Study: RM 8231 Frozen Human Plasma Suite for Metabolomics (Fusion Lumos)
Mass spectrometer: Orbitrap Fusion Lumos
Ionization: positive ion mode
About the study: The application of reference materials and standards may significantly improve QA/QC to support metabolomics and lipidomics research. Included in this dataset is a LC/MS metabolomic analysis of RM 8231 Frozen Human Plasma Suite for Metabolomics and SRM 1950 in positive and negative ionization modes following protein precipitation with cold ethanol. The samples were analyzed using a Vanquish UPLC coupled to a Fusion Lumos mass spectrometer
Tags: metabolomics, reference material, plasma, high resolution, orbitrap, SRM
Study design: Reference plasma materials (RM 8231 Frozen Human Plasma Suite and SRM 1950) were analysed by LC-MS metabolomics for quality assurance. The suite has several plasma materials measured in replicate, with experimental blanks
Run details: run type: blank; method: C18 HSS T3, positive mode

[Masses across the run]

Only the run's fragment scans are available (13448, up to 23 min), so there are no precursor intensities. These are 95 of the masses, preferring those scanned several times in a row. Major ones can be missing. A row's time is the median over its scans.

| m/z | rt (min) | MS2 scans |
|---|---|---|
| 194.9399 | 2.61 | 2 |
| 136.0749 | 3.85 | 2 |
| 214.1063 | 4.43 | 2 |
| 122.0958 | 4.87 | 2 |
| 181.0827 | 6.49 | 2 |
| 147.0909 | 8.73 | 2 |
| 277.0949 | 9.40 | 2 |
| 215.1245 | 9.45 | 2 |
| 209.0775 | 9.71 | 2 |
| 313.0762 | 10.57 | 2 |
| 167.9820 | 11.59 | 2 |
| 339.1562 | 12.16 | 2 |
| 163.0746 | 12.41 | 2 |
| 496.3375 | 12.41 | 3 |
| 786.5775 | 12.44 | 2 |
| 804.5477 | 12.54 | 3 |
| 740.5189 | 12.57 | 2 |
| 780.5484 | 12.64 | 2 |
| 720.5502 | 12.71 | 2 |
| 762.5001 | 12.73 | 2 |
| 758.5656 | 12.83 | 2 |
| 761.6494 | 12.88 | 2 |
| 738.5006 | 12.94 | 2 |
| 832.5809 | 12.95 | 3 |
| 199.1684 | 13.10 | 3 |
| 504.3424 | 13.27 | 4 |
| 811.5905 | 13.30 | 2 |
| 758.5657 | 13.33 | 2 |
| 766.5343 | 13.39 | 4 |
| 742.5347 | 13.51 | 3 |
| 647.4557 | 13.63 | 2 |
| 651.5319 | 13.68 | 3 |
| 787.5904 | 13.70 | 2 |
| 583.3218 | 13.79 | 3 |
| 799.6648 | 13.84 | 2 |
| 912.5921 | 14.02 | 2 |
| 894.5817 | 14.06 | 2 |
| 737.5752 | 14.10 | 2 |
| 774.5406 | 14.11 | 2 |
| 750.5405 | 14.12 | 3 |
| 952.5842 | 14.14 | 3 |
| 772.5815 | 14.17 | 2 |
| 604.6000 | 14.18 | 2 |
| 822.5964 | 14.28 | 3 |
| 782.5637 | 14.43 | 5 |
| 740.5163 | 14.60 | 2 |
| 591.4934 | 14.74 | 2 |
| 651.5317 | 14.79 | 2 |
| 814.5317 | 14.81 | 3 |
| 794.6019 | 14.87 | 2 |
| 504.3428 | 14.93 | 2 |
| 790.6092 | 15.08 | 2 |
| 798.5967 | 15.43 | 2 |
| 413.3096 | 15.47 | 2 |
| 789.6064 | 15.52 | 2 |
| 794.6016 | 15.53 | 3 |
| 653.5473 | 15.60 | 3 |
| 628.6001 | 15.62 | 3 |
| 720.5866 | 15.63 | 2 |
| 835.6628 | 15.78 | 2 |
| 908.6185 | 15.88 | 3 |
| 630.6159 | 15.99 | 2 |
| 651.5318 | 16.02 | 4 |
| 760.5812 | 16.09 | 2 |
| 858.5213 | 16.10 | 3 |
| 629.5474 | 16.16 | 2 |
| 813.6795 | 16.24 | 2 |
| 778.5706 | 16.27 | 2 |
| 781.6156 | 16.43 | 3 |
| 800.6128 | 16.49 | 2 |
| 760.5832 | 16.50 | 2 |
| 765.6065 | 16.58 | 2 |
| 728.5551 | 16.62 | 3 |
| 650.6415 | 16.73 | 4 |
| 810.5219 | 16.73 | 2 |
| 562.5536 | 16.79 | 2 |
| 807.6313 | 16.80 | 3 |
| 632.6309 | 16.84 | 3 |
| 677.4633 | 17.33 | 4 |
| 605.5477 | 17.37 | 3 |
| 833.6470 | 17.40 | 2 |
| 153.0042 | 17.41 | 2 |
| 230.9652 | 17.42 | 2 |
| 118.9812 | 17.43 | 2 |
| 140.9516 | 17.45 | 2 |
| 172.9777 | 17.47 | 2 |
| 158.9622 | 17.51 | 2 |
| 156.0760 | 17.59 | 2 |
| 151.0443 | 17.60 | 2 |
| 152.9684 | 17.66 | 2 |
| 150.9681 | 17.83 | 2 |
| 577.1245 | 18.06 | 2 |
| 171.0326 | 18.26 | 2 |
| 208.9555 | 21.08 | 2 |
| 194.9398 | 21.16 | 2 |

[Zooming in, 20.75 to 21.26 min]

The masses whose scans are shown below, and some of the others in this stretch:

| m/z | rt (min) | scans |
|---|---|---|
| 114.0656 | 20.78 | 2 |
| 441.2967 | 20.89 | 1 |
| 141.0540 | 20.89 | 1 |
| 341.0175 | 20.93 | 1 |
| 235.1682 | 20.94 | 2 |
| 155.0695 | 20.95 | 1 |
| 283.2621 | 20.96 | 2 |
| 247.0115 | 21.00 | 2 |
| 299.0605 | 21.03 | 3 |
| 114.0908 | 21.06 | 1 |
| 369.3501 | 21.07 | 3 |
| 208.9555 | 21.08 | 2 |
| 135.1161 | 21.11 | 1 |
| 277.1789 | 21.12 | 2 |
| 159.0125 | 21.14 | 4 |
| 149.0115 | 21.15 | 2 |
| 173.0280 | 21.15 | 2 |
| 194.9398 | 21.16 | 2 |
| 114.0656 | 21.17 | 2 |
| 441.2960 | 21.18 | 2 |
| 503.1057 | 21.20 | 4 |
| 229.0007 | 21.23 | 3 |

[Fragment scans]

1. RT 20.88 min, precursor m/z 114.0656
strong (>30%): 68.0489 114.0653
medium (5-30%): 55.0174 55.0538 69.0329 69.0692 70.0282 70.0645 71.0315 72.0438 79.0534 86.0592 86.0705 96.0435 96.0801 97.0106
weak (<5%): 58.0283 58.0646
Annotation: Ion C4H8N3O+, likely [M+H]+ of C4H7N3O; structure open.

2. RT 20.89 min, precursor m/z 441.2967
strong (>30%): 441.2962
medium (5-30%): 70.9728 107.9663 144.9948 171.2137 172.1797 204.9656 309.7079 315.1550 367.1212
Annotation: Tentative composition C26H42NaO4+. A better scan would help confirm this.

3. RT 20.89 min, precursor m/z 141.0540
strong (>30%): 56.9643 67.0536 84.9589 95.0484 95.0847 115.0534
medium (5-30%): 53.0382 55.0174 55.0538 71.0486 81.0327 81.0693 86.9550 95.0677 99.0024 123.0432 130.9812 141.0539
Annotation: Tentative composition C7H9O3+.

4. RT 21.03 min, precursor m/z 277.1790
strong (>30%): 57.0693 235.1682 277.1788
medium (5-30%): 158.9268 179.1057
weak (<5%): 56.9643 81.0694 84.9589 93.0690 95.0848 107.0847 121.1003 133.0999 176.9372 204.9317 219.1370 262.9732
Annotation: [M+H]+ of C17H24O3; a weak lead is (2,6-ditert-butyl-4-formylphenyl) acetate, CC(=O)Oc1c(C(C)(C)C)cc(C=O)cc1C(C)(C)C or something close to it. Estimated probability 0.50.
Peaks: m/z 57.0693 C4H9+; m/z 179.1057 C11H15O2+ loss of C6H10O; m/z 235.1682 C15H23O2+ loss of C2H2O; m/z 277.1788 C17H25O3+ (precursor)
Candidates for C17H24O3 [M+H]+, with the chance of each: (2,6-ditert-butyl-4-formylphenyl) acetate, CC(=O)Oc1c(C(C)(C)C)cc(C=O)cc1C(C)(C)C: 0.21; (2,4-ditert-butyl-6-formylphenyl) acetate, CC(=O)Oc1c(C=O)cc(C(C)(C)C)cc1C(C)(C)C: 0.05; (3,6-ditert-butyl-2-formylphenyl) acetate, CC(=O)Oc1c(C(C)(C)C)ccc(C(C)(C)C)c1C=O: 0.03; CC(=O)OC=C1C=C(C(C)(C)C)C(=O)C(C(C)(C)C)=C1: 0.03; other: 0.68

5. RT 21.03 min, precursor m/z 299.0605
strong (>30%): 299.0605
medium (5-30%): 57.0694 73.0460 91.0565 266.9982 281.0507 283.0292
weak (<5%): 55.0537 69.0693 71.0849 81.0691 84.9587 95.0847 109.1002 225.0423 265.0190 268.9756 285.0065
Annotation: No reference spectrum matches. Formula: undetermined. By mass alone: 95.0847 C7H11+, 81.0691 C6H9+, 71.0849 C5H11+, 69.0693 C5H9+, 57.0694 C4H9+, 55.0537 C4H7+.

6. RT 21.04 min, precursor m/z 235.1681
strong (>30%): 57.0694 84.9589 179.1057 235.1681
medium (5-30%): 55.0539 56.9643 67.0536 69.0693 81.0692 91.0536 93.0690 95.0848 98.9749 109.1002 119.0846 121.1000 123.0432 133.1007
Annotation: [M+H]+ of C15H22O2; a weak lead is 3,5-Ditert-butyl-4-hydroxybenzaldehyde, CC(C)(C)c1cc(C=O)cc(C(C)(C)C)c1O or something close to it. Estimated probability 0.54.
Peaks: m/z 55.0539 C4H7+; m/z 57.0694 C4H9+; m/z 67.0536 C5H7+; m/z 69.0693 C5H9+; m/z 81.0692 C6H9+; m/z 91.0536 C7H7+; m/z 93.0690 C7H9+; m/z 95.0848 C7H11+; m/z 109.1002 C8H13+; m/z 119.0846 C9H11+; m/z 121.1000 C9H13+; m/z 123.0432 C7H7O2+; m/z 133.1007 C10H13+; m/z 179.1057 C11H15O2+ loss of C4H8; m/z 235.1681 C15H23O2+ (precursor)
Candidates for C15H22O2 [M+H]+, with the chance of each: 3,5-Ditert-butyl-4-hydroxybenzaldehyde, CC(C)(C)c1cc(C=O)cc(C(C)(C)C)c1O: 0.27; 3,5-Di-tert-butylsalicylaldehyde, CC(C)(C)c1cc(C=O)c(O)c(C(C)(C)C)c1: 0.12; other: 0.61

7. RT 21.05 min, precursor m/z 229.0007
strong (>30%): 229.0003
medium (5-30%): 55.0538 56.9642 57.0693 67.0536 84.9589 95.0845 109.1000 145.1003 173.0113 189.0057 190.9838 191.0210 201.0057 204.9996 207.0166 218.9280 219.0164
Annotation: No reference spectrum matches. Formula: undetermined. Losses from the precursor: CO to 201.0057.

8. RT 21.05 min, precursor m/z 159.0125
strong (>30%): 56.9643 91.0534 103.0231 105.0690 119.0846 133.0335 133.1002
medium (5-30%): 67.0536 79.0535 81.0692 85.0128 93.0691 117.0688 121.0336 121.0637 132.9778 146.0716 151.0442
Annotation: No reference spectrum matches. Formula: undetermined. Losses from the precursor: C2H2O3 to 85.0128.

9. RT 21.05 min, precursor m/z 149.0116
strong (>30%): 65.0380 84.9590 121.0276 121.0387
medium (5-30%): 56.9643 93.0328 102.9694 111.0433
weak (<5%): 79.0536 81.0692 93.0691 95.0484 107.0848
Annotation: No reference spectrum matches. Formula: undetermined.

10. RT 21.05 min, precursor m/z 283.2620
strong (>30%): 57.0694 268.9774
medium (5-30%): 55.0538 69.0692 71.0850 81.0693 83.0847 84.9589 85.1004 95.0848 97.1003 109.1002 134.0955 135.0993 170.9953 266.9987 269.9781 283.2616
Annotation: The ion is C18H35O2+.

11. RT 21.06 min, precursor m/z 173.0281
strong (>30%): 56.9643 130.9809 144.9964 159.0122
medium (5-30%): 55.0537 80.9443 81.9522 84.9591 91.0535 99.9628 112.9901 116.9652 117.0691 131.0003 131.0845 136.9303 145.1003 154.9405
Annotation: Reads as inorganic or metal-containing ion. A better scan would help confirm this. Estimated probability 0.78.

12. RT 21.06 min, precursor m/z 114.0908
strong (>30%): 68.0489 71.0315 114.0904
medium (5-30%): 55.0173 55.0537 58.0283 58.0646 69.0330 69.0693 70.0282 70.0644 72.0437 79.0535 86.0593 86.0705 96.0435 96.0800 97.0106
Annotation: Ion C6H12NO+, likely [M+H]+ of C6H11NO; structure open. Estimated probability 0.70.
Peaks: m/z 55.0173 C3H3O+ loss of C3H9N; m/z 55.0537 C4H7+ loss of C2H5NO; m/z 58.0283 C2H4NO+ loss of C4H8; m/z 58.0646 C3H8N+ loss of C3H4O; m/z 68.0489 C4H6N+ loss of C2H6O; m/z 69.0330 C4H5O+ loss of C2H7N; m/z 69.0693 C5H9+ loss of CH3NO; m/z 70.0282 C3H4NO+ loss of C3H8; m/z 70.0644 C4H8N+ loss of C2H4O; m/z 72.0437 C3H6NO+ loss of C3H6; m/z 79.0535 C6H7+ loss of H2O + NH3; m/z 86.0593 C4H8NO+ loss of C2H4; m/z 96.0800 C6H10N+ loss of H2O; m/z 114.0904 C6H12NO+ (precursor)
Candidates for C6H11NO [M+H]+, with the chance of each: Caprolactam, OC1=NCCCCC1: 0.32; 2-imino-4-methylpentanal, CC(C)CC(=N)C=O: 0.05; 2-iminohexanal, CCCCC(=N)C=O: 0.05; other: 0.58

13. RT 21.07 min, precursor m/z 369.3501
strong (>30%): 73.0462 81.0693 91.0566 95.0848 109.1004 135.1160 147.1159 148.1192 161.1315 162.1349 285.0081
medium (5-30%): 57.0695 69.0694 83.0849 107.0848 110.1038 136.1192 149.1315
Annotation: The ion is C27H45+. A better scan would help confirm this. Estimated probability 0.98.
Peaks: m/z 57.0695 C4H9+; m/z 69.0694 C5H9+; m/z 81.0693 C6H9+; m/z 83.0849 C6H11+; m/z 95.0848 C7H11+; m/z 107.0848 C8H11+; m/z 109.1004 C8H13+; m/z 135.1160 C10H15+; m/z 147.1159 C11H15+; m/z 149.1315 C11H17+; m/z 161.1315 C12H17+
Candidates, with the chance of each: Cholestan-3-One, CC(C)CCCC(C)C1CCC2C3CCC4CC(=O)CCC4(C)C3CCC12C as [M+H-H2O]+: 0.16; 5-beta-cholestan-3-beta,6-beta-diol, CC(C)CCCC(C)C1CCC2C3CC(O)C4CC(O)CCC4(C)C3CCC12C as [M+H-2H2O]+: 0.06; 5beta-cholestane-3alpha,7alpha-diol, CC(C)CCCC(C)C1CCC2C3C(O)CC4CC(O)CCC4(C)C3CCC12C as [M+H-2H2O]+: 0.06; 5alpha-Hydroxycholesterol, CC(C)CCCC(C)C1CCC2C3CCC4(O)CC(O)CCC4(C)C3CCC12C as [M+H-2H2O]+: 0.05; CC(C)CCCC(C)C1CCC2C3CCC4CC(O)CC(O)C4(C)C3CCC12C as [M+H-2H2O]+: 0.05; other: 0.62

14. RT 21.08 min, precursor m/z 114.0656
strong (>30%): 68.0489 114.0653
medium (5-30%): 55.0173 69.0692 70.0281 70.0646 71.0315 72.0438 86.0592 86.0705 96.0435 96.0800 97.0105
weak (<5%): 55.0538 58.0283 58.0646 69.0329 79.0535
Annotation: Ion C4H8N3O+, likely [M+H]+ of C4H7N3O; structure open.

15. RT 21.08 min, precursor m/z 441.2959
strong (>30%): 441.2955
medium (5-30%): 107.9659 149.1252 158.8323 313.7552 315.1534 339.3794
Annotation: Tentative composition C26H42NaO4+.

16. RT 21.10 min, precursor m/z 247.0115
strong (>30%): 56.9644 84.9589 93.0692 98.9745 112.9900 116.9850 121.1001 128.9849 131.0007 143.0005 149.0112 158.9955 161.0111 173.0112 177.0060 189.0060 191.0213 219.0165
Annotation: Likely calcium adduct ion: CaC7H11O7+. Estimated probability 0.58.

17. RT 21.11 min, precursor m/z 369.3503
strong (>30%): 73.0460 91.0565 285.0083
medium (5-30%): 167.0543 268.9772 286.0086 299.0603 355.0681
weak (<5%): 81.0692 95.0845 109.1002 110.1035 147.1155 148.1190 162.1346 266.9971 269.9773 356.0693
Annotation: Reads as siloxane background ion. Estimated probability 0.95.

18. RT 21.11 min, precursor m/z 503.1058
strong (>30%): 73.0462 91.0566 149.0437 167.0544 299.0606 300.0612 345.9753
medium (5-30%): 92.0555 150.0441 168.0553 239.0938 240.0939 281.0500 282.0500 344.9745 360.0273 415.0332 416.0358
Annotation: Reads as siloxane background ion. Estimated probability 0.95.

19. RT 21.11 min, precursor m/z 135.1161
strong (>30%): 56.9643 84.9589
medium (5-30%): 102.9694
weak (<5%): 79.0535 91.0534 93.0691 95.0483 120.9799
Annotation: Tentative composition C10H15+. Another ion of the same compound would help confirm this. Much of the strong signal is not assigned to this ion.

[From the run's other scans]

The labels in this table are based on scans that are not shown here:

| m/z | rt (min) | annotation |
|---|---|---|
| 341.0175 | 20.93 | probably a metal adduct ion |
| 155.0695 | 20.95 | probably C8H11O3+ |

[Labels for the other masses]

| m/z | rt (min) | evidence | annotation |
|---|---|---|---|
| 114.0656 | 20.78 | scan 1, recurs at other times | probably C4H7N3O [M+H]+ (perhaps background, or a peak's tail) |
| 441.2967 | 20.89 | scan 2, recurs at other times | tentatively C26H42NaO4+ (perhaps background, or a peak's tail) |
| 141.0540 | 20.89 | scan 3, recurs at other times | tentatively C7H9O3+ (perhaps background, or a peak's tail) |
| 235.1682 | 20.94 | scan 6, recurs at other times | tentatively 3,5-Ditert-butyl-4-hydroxybenzaldehyde or an isomer, C15H22O2 [M+H]+, usually a lab contaminant (perhaps background, or a peak's tail) |
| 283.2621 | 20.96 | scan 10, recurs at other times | probably C18H35O2+ (perhaps background, or a peak's tail) |
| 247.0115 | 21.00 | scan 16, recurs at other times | probably a calcium adduct ion (perhaps background, or a peak's tail) |
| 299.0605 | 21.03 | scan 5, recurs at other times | unlabelled (perhaps background, or a peak's tail) |
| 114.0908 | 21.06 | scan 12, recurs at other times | probably C6H11NO [M+H]+ (perhaps background, or a peak's tail) |
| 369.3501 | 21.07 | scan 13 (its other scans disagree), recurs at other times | probably C27H45+ (perhaps background, or a peak's tail) |
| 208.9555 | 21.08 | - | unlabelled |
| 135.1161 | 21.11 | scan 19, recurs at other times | tentatively C10H15+ (the spectrum may be mixed) (perhaps background, or a peak's tail) |
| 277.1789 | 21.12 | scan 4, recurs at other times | tentatively (2,6-ditert-butyl-4-formylphenyl) acetate or an isomer, C17H24O3 [M+H]+, usually a lab contaminant (perhaps background, or a peak's tail) |
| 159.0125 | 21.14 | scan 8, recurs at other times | unlabelled (perhaps background, or a peak's tail) |
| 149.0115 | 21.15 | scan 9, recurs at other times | unlabelled (perhaps background, or a peak's tail) |
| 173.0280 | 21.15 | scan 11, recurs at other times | probably an inorganic or metal-containing ion (perhaps background, or a peak's tail) |
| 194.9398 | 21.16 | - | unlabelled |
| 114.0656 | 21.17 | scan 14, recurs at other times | probably C4H7N3O [M+H]+ (perhaps background, or a peak's tail) |
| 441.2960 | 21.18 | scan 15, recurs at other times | tentatively C26H42NaO4+ (perhaps background, or a peak's tail) |
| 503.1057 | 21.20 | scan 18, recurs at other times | probably a siloxane background ion (perhaps background, or a peak's tail) |
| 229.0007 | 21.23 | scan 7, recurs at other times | unlabelled (perhaps background, or a peak's tail) |